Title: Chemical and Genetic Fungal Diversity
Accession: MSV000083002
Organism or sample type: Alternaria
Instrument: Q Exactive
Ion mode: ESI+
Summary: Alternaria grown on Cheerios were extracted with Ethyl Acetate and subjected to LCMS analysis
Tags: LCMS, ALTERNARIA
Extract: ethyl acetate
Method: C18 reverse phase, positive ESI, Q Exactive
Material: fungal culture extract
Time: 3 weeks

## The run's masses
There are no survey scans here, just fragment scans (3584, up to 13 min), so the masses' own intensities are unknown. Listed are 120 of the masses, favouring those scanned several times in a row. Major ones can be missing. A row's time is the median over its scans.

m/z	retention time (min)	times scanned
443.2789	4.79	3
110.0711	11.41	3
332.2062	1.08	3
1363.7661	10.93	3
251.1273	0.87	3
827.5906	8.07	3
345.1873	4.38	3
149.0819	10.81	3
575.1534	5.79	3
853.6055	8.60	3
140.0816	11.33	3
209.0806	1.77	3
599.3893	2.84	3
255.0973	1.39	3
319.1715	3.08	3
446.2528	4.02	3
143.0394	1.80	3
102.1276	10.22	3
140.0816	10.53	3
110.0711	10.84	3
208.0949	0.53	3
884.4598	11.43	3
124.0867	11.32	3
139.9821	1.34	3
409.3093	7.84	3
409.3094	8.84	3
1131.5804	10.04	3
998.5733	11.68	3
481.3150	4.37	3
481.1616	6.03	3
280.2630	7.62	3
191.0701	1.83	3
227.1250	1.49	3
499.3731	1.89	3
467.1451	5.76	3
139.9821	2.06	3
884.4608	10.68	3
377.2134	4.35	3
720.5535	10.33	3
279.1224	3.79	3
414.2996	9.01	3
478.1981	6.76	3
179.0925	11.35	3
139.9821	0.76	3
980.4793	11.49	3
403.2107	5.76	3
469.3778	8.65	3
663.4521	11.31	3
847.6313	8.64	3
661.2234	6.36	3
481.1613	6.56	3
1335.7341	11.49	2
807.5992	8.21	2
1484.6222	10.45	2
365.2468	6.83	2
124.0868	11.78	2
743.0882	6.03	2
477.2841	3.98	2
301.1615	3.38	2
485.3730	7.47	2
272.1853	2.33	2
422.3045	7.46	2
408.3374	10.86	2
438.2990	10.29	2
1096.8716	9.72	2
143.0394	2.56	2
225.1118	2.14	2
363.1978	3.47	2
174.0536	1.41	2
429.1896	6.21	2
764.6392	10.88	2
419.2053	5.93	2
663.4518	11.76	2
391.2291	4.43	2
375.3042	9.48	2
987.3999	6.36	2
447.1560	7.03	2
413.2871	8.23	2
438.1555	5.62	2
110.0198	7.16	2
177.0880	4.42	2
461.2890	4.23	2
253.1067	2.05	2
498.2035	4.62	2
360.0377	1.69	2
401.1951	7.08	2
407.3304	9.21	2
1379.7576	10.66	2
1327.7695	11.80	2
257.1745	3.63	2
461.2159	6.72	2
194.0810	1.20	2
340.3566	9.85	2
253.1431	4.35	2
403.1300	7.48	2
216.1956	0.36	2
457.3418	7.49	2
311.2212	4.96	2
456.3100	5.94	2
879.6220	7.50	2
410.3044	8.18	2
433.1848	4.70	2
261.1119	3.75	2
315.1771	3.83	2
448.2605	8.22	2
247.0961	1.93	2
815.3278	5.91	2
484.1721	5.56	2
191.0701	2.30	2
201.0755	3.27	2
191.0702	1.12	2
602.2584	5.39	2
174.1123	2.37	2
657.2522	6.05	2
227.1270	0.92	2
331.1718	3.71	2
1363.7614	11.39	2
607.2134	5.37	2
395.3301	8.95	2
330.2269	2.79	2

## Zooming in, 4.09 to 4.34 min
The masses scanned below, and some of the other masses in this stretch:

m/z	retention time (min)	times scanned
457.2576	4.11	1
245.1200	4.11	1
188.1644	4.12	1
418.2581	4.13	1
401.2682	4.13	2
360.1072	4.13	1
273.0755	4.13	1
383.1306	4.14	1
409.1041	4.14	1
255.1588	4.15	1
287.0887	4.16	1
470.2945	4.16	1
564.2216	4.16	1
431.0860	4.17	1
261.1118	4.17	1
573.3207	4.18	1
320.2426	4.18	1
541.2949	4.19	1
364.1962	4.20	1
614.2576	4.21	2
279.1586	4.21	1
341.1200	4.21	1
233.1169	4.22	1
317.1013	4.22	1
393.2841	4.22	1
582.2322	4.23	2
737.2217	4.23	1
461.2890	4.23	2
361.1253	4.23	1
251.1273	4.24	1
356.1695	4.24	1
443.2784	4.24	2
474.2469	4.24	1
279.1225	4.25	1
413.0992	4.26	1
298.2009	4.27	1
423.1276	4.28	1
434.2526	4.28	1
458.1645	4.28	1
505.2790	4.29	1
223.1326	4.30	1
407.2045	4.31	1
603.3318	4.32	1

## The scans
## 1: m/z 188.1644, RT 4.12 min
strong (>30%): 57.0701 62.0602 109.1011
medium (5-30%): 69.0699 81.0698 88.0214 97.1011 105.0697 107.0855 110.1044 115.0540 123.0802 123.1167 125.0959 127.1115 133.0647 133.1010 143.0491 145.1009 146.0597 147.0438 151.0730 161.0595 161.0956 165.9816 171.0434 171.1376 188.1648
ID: C10H22NO2+; most likely C10H21NO2 as [M+H]+. No structure assigned.
Peak assignments:
- 57.0701 C4H9+
- 62.0602 C2H8NO+
- 69.0699 C5H9+
- 81.0698 C6H9+
- 97.1011 C7H13+
- 107.0855 C8H11+
- 109.1011 C8H13+
- 123.1167 C9H15+
- 125.0959 C8H13O+
- 127.1115 C8H15O+
- 171.1376 C10H19O2+
- 188.1648 C10H22NO2+ (precursor)
Ranked candidates for C10H21NO2 [M+H]+:
- NAE 8:0, CCCCCCCC(=O)NCCO 0.49
- none of these 0.51

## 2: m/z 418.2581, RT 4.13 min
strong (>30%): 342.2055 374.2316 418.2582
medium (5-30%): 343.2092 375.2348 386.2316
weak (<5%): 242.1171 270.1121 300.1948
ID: Ion formula probably C24H36NO5+. Another ion of the same compound would help confirm this.
Peak assignments:
- 300.1948 C19H26NO2+
- 342.2055 C21H28NO3+
- 374.2316 C22H32NO4+
- 386.2316 C23H32NO4+
- 418.2582 C24H36NO5+ (precursor)

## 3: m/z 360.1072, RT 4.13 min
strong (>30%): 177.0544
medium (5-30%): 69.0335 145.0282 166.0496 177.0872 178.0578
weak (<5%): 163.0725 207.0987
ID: C18H18NO7+; most likely C18H17NO7 as [M+H]+. No structure assigned. Likely class: Cinnamic acids and derivatives.
Peak assignments:
- 69.0335 C4H5O+
- 145.0282 C9H5O2+
- 166.0496 C8H8NO3+
- 177.0544 C10H9O3+

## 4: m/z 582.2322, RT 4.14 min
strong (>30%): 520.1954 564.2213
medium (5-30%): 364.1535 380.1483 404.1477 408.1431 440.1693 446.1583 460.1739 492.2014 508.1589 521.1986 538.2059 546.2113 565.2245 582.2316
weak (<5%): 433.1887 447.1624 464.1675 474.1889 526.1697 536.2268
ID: Ion formula probably C31H36NO10+.
Peak assignments:
- 364.1535 C22H22NO4+
- 380.1483 C22H22NO5+
- 404.1477 C24H22NO5+
- 408.1431 C23H22NO6+
- 440.1693 C24H26NO7+
- 446.1583 C26H24NO6+
- 460.1739 C27H26NO6+
- 474.1889 C28H28NO6+
- 492.2014 C28H30NO7+
- 508.1589 C27H26NO9+
- 520.1954 C29H30NO8+
- 526.1697 C27H28NO10+
- 538.2059 C29H32NO9+
- 546.2113 C31H32NO8+
- 564.2213 C31H34NO9+
- 582.2316 C31H36NO10+ (precursor)

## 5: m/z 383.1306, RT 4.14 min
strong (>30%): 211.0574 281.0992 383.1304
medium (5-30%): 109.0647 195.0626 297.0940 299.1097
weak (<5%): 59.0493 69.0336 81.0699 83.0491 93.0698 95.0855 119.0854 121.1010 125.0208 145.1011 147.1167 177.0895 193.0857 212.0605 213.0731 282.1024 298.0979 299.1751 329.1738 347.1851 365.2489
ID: C16H24NaO9+; most likely C16H24O9 as [M+Na]+. No structure assigned.
Peak assignments:
- 59.0493 C3H7O+
- 69.0336 C4H5O+
- 81.0699 C6H9+
- 83.0491 C5H7O+
- 93.0698 C7H9+
- 95.0855 C7H11+
- 109.0647 C7H9O+
- 119.0854 C9H11+
- 121.1010 C9H13+
- 125.0208 C4H6NaO3+
- 145.1011 C11H13+
- 147.1167 C11H15+
- 193.0857 C11H13O3+
- 195.0626 C8H12NaO4+
- 211.0574 C8H12NaO5+
- 213.0731 C8H14NaO5+
- 281.0992 C12H18NaO6+
- 297.0940 C12H18NaO7+
- 299.1097 C12H20NaO7+
- 383.1304 C16H24NaO9+ (precursor)

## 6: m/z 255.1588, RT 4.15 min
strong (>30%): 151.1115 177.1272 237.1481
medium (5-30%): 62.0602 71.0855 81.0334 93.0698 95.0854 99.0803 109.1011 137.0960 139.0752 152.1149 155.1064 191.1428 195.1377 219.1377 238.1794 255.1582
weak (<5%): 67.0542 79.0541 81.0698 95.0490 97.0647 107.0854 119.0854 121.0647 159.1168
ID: Ion formula C14H23O4+; adduct and structure open.
Peak assignments:
- 71.0855 C5H11+
- 79.0541 C6H7+
- 81.0334 C5H5O+
- 93.0698 C7H9+
- 95.0490 C6H7O+
- 95.0854 C7H11+
- 97.0647 C6H9O+
- 99.0803 C6H11O+
- 109.1011 C8H13+
- 121.0647 C8H9O+
- 137.0960 C9H13O+
- 139.0752 C8H11O2+
- 151.1115 C10H15O+
- 155.1064 C9H15O2+
- 177.1272 C12H17O+
- 191.1428 C13H19O+
- 195.1377 C12H19O2+
- 219.1377 C14H19O2+
- 237.1481 C14H21O3+
- 255.1582 C14H23O4+ (precursor)

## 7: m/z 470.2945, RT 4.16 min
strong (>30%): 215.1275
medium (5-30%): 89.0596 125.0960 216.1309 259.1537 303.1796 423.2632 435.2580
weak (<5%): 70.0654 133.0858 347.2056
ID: C21H44NO10+; most likely C21H40O10 as [M+NH4]+. No structure assigned.
Peak assignments:
- 89.0596 C4H9O2+
- 125.0960 C8H13O+
- 215.1275 C11H19O4+
- 435.2580 C21H39O9+
Ranked candidates for C21H40O10 [M+NH4]+:
- O=C(O)CCCCCCCC(=O)OCCOCCOCCOCCOCCOCCO (in silico) 0.19
- none of these 0.81

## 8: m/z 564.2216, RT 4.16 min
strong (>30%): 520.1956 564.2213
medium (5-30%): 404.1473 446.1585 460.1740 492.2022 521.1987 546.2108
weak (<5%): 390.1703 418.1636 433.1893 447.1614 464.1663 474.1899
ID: Ranked ion formulas (unconfirmed): C23H38N3O11S+ 0.11. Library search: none.

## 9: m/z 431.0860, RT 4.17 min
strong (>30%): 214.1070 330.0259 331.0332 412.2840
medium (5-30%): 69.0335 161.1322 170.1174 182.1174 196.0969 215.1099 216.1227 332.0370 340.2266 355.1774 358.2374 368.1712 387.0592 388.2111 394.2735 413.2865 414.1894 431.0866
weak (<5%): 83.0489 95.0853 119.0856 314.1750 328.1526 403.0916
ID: Low-mass fragments fit 170.1174 C9H16NO2+, 161.1322 C12H17+, 69.0335 C4H5O+. Ranked ion formulas (unconfirmed): C15H19N4O9S+ 0.30. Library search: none.

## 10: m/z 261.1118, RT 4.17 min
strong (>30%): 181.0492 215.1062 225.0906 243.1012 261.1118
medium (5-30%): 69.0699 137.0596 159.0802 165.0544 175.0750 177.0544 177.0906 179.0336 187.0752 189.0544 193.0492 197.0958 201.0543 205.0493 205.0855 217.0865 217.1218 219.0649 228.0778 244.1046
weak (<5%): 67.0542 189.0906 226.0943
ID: Ion formula C15H17O4+; adduct and structure open.
Peak assignments:
- 67.0542 C5H7+
- 69.0699 C5H9+
- 137.0596 C8H9O2+
- 159.0802 C11H11O+
- 165.0544 C9H9O3+
- 175.0750 C11H11O2+
- 177.0544 C10H9O3+
- 177.0906 C11H13O2+
- 179.0336 C9H7O4+
- 181.0492 C9H9O4+
- 187.0752 C12H11O2+
- 189.0544 C11H9O3+
- 189.0906 C12H13O2+
- 193.0492 C10H9O4+
- 197.0958 C14H13O+
- 201.0543 C12H9O3+
- 205.0493 C11H9O4+
- 205.0855 C12H13O3+
- 215.1062 C14H15O2+
- 217.0865 C13H13O3+
- 217.1218 C14H17O2+
- 219.0649 C12H11O4+
- 225.0906 C15H13O2+
- 228.0778 C14H12O3+•
- 243.1012 C15H15O3+
- 261.1118 C15H17O4+ (precursor)

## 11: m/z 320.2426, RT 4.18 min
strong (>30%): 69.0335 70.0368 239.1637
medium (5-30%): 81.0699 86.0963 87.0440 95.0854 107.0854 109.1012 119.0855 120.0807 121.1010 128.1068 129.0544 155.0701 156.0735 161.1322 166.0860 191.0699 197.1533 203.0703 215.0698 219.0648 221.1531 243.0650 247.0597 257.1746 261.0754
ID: C16H34NO5+; most likely C16H30O5 as [M+NH4]+. No structure assigned.
Peak assignments:
- 69.0335 C4H5O+
- 81.0699 C6H9+
- 87.0440 C4H7O2+
- 95.0854 C7H11+
- 107.0854 C8H11+
- 109.1012 C8H13+
- 119.0855 C9H11+
- 121.1010 C9H13+
- 129.0544 C6H9O3+
- 155.0701 C8H11O3+
- 161.1322 C12H17+
- 166.0860 C9H12NO2+
- 221.1531 C14H21O2+
- 239.1637 C14H23O3+
- 257.1746 C14H25O4+

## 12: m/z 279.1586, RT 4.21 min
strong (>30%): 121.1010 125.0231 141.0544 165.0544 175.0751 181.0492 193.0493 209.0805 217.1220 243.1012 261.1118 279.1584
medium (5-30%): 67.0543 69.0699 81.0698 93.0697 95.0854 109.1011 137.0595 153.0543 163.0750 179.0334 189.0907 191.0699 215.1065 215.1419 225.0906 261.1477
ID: Ion formula C16H23O4+; adduct and structure open.
Peak assignments:
- 67.0543 C5H7+
- 69.0699 C5H9+
- 81.0698 C6H9+
- 93.0697 C7H9+
- 95.0854 C7H11+
- 109.1011 C8H13+
- 121.1010 C9H13+
- 125.0231 C6H5O3+
- 137.0595 C8H9O2+
- 141.0544 C7H9O3+
- 153.0543 C8H9O3+
- 163.0750 C10H11O2+
- 165.0544 C9H9O3+
- 175.0751 C11H11O2+
- 179.0334 C9H7O4+
- 181.0492 C9H9O4+
- 189.0907 C12H13O2+
- 191.0699 C11H11O3+
- 193.0493 C10H9O4+
- 209.0805 C11H13O4+
- 215.1065 C14H15O2+
- 215.1419 C15H19O+
- 217.1220 C14H17O2+
- 261.1477 C16H21O3+
- 279.1584 C16H23O4+ (precursor)

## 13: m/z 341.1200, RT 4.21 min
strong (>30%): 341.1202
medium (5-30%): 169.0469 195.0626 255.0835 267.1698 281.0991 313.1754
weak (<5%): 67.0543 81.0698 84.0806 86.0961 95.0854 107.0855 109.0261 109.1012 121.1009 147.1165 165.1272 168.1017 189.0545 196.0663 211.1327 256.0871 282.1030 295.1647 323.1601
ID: C14H22NaO8+; most likely C14H22O8 as [M+Na]+. No structure assigned.
Peak assignments:
- 81.0698 C6H9+
- 95.0854 C7H11+
- 107.0855 C8H11+
- 121.1009 C9H13+
- 147.1165 C11H15+
- 165.1272 C11H17O+
- 169.0469 C6H10NaO4+
- 189.0545 C11H9O3+
- 195.0626 C8H12NaO4+
- 211.1327 C12H19O3+
- 255.0835 C10H16NaO6+
- 281.0991 C12H18NaO6+
- 341.1202 C14H22NaO8+ (precursor)
Ranked candidates for C14H22O8 [M+Na]+:
- CC(=O)OC(C)CC(=O)OC(C)CC(=O)OC(C)CC(=O)O (in silico) 0.10
- none of these 0.90

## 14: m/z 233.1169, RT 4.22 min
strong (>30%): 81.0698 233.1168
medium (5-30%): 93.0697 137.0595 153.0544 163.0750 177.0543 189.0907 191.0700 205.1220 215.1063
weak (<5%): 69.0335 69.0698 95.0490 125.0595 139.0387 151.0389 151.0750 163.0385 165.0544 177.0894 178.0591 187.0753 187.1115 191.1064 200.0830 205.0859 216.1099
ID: Ion formula C14H17O3+; adduct and structure open.
Peak assignments:
- 69.0335 C4H5O+
- 69.0698 C5H9+
- 81.0698 C6H9+
- 93.0697 C7H9+
- 95.0490 C6H7O+
- 125.0595 C7H9O2+
- 137.0595 C8H9O2+
- 139.0387 C7H7O3+
- 151.0389 C8H7O3+
- 151.0750 C9H11O2+
- 153.0544 C8H9O3+
- 163.0385 C9H7O3+
- 163.0750 C10H11O2+
- 165.0544 C9H9O3+
- 177.0543 C10H9O3+
- 187.0753 C12H11O2+
- 187.1115 C13H15O+
- 189.0907 C12H13O2+
- 191.0700 C11H11O3+
- 191.1064 C12H15O2+
- 205.0859 C12H13O3+
- 205.1220 C13H17O2+
- 215.1063 C14H15O2+
- 233.1168 C14H17O3+ (precursor)

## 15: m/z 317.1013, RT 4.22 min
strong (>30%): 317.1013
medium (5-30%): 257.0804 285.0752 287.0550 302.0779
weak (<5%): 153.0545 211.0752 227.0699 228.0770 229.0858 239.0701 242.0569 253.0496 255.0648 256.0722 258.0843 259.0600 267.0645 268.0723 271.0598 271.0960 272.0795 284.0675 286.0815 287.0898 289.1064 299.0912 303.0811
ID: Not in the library, but it fragments like 3,4,6-trimethoxyphenanthrene-2,7-diol (COc1cc2c(ccc3cc(O)c(OC)c(OC)c32)cc1O) offset by +15.9949 = +O. 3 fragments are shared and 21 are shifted. Likely C17H16O6, observed as [M+H]+. The formula is firmer than the structure.
Peak assignments:
- 211.0752 C14H11O2+
- 227.0699 C14H11O3+
- 229.0858 C14H13O3+
- 239.0701 C15H11O3+
- 242.0569 C14H10O4+•
- 255.0648 C15H11O4+
- 257.0804 C15H13O4+
- 259.0600 C14H11O5+
- 271.0598 C15H11O5+
- 285.0752 C16H13O5+
- 287.0550 C15H11O6+
- 289.1064 C16H17O5+
- 302.0779 C16H14O6+•
- 317.1013 C17H17O6+ (precursor)

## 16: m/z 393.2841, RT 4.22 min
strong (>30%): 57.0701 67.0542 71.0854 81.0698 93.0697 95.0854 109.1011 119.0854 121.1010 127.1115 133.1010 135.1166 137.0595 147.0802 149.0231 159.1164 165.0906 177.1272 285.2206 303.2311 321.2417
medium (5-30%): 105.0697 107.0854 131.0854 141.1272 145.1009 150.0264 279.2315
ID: Ranked ion formulas (unconfirmed): C20H41O7+ 0.76. Top candidate: [M+H]+ of C20H40O7. Assuming C20H41O7+: peaks explained: 321.2417 C20H33O3+, 303.2311 C20H31O2+, 279.2315 C18H31O2+, 177.1272 C12H17O+, 165.0906 C10H13O2+, 159.1164 C12H15+, 147.0802 C10H11O+, 145.1009 C11H13+, 141.1272 C9H17O+, 137.0595 C8H9O2+, 135.1166 C10H15+, 133.1010 C10H13+, 131.0854 C10H11+, 127.1115 C8H15O+, 121.1010 C9H13+, 119.0854 C9H11+, 109.1011 C8H13+, 107.0854 C8H11+, 105.0697 C8H9+, 95.0854 C7H11+, 93.0697 C7H9+, 81.0698 C6H9+, 71.0854 C5H11+, 67.0542 C5H7+, 57.0701 C4H9+. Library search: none.

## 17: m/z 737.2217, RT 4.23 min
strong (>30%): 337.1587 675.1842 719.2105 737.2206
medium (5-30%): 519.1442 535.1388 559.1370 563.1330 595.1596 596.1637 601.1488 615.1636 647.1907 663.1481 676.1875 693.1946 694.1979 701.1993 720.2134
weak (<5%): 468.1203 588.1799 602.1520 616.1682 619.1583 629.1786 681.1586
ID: Neutral losses: H2O to 719.2105. No formula scored well. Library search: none.

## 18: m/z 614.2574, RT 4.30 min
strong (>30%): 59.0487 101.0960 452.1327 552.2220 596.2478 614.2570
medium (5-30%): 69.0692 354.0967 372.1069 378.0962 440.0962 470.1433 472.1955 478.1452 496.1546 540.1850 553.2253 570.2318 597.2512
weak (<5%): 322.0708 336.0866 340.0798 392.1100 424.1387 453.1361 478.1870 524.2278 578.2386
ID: Neutral losses: H2O to 596.2478. Low-mass fragments fit 101.0960 C6H13O+, 69.0692 C5H9+, 59.0487 C3H7O+. Ranked ion formulas (unconfirmed): C30H41NNaO11+ 0.14. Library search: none.

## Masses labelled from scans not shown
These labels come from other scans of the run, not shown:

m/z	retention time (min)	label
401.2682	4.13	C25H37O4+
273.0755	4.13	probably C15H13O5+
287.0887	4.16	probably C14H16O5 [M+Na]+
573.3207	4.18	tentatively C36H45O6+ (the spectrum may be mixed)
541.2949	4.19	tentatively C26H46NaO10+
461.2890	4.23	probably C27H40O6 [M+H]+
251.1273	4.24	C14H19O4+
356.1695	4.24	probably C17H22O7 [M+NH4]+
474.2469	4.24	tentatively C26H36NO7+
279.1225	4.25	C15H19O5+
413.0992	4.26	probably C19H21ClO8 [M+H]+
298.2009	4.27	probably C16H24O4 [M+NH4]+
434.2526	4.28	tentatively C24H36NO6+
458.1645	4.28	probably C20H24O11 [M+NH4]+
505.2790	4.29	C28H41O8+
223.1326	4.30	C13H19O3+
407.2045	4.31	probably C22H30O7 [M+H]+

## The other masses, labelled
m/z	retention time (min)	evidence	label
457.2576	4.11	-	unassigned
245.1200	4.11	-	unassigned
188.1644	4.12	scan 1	probably C10H21NO2 [M+H]+
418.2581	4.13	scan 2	tentatively C24H36NO5+
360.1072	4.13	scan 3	probably C18H17NO7 [M+H]+
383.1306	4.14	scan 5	probably C16H24O9 [M+Na]+
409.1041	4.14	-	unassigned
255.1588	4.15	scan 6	C14H23O4+
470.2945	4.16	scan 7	probably C21H40O10 [M+NH4]+
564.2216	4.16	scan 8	unassigned
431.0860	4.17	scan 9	unassigned
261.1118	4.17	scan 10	C15H17O4+
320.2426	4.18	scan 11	probably C16H30O5 [M+NH4]+
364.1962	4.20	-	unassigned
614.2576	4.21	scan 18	unassigned
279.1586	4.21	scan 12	C16H23O4+
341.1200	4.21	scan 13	probably C14H22O8 [M+Na]+
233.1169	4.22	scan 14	C14H17O3+
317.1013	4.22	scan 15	probably C17H16O6 [M+H]+
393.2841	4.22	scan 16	unassigned
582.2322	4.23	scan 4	tentatively C31H36NO10+
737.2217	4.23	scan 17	unassigned
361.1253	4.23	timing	probably [M+Na]+ of the molecule that gives 356.1695 (C17H22O7)
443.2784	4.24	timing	probably [M+H-H2O]+ of the molecule that gives 461.2890 (C27H40O6)
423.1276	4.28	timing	probably [M+H-H2O]+ of the molecule that gives 458.1645 (C20H24O11)
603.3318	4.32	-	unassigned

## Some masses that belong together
- At 4.23 min, 2 masses probably come from one molecule, C27H40O6: 461.2890 [M+H]+ and 443.2784 [M+H-H2O]+.
- At 4.24 min, 2 masses probably come from one molecule, C17H22O7: 356.1695 [M+NH4]+ and 361.1253 [M+Na]+.
- At 4.28 min, 2 masses probably come from one molecule, C20H24O11: 458.1645 [M+NH4]+ and 423.1276 [M+H-H2O]+.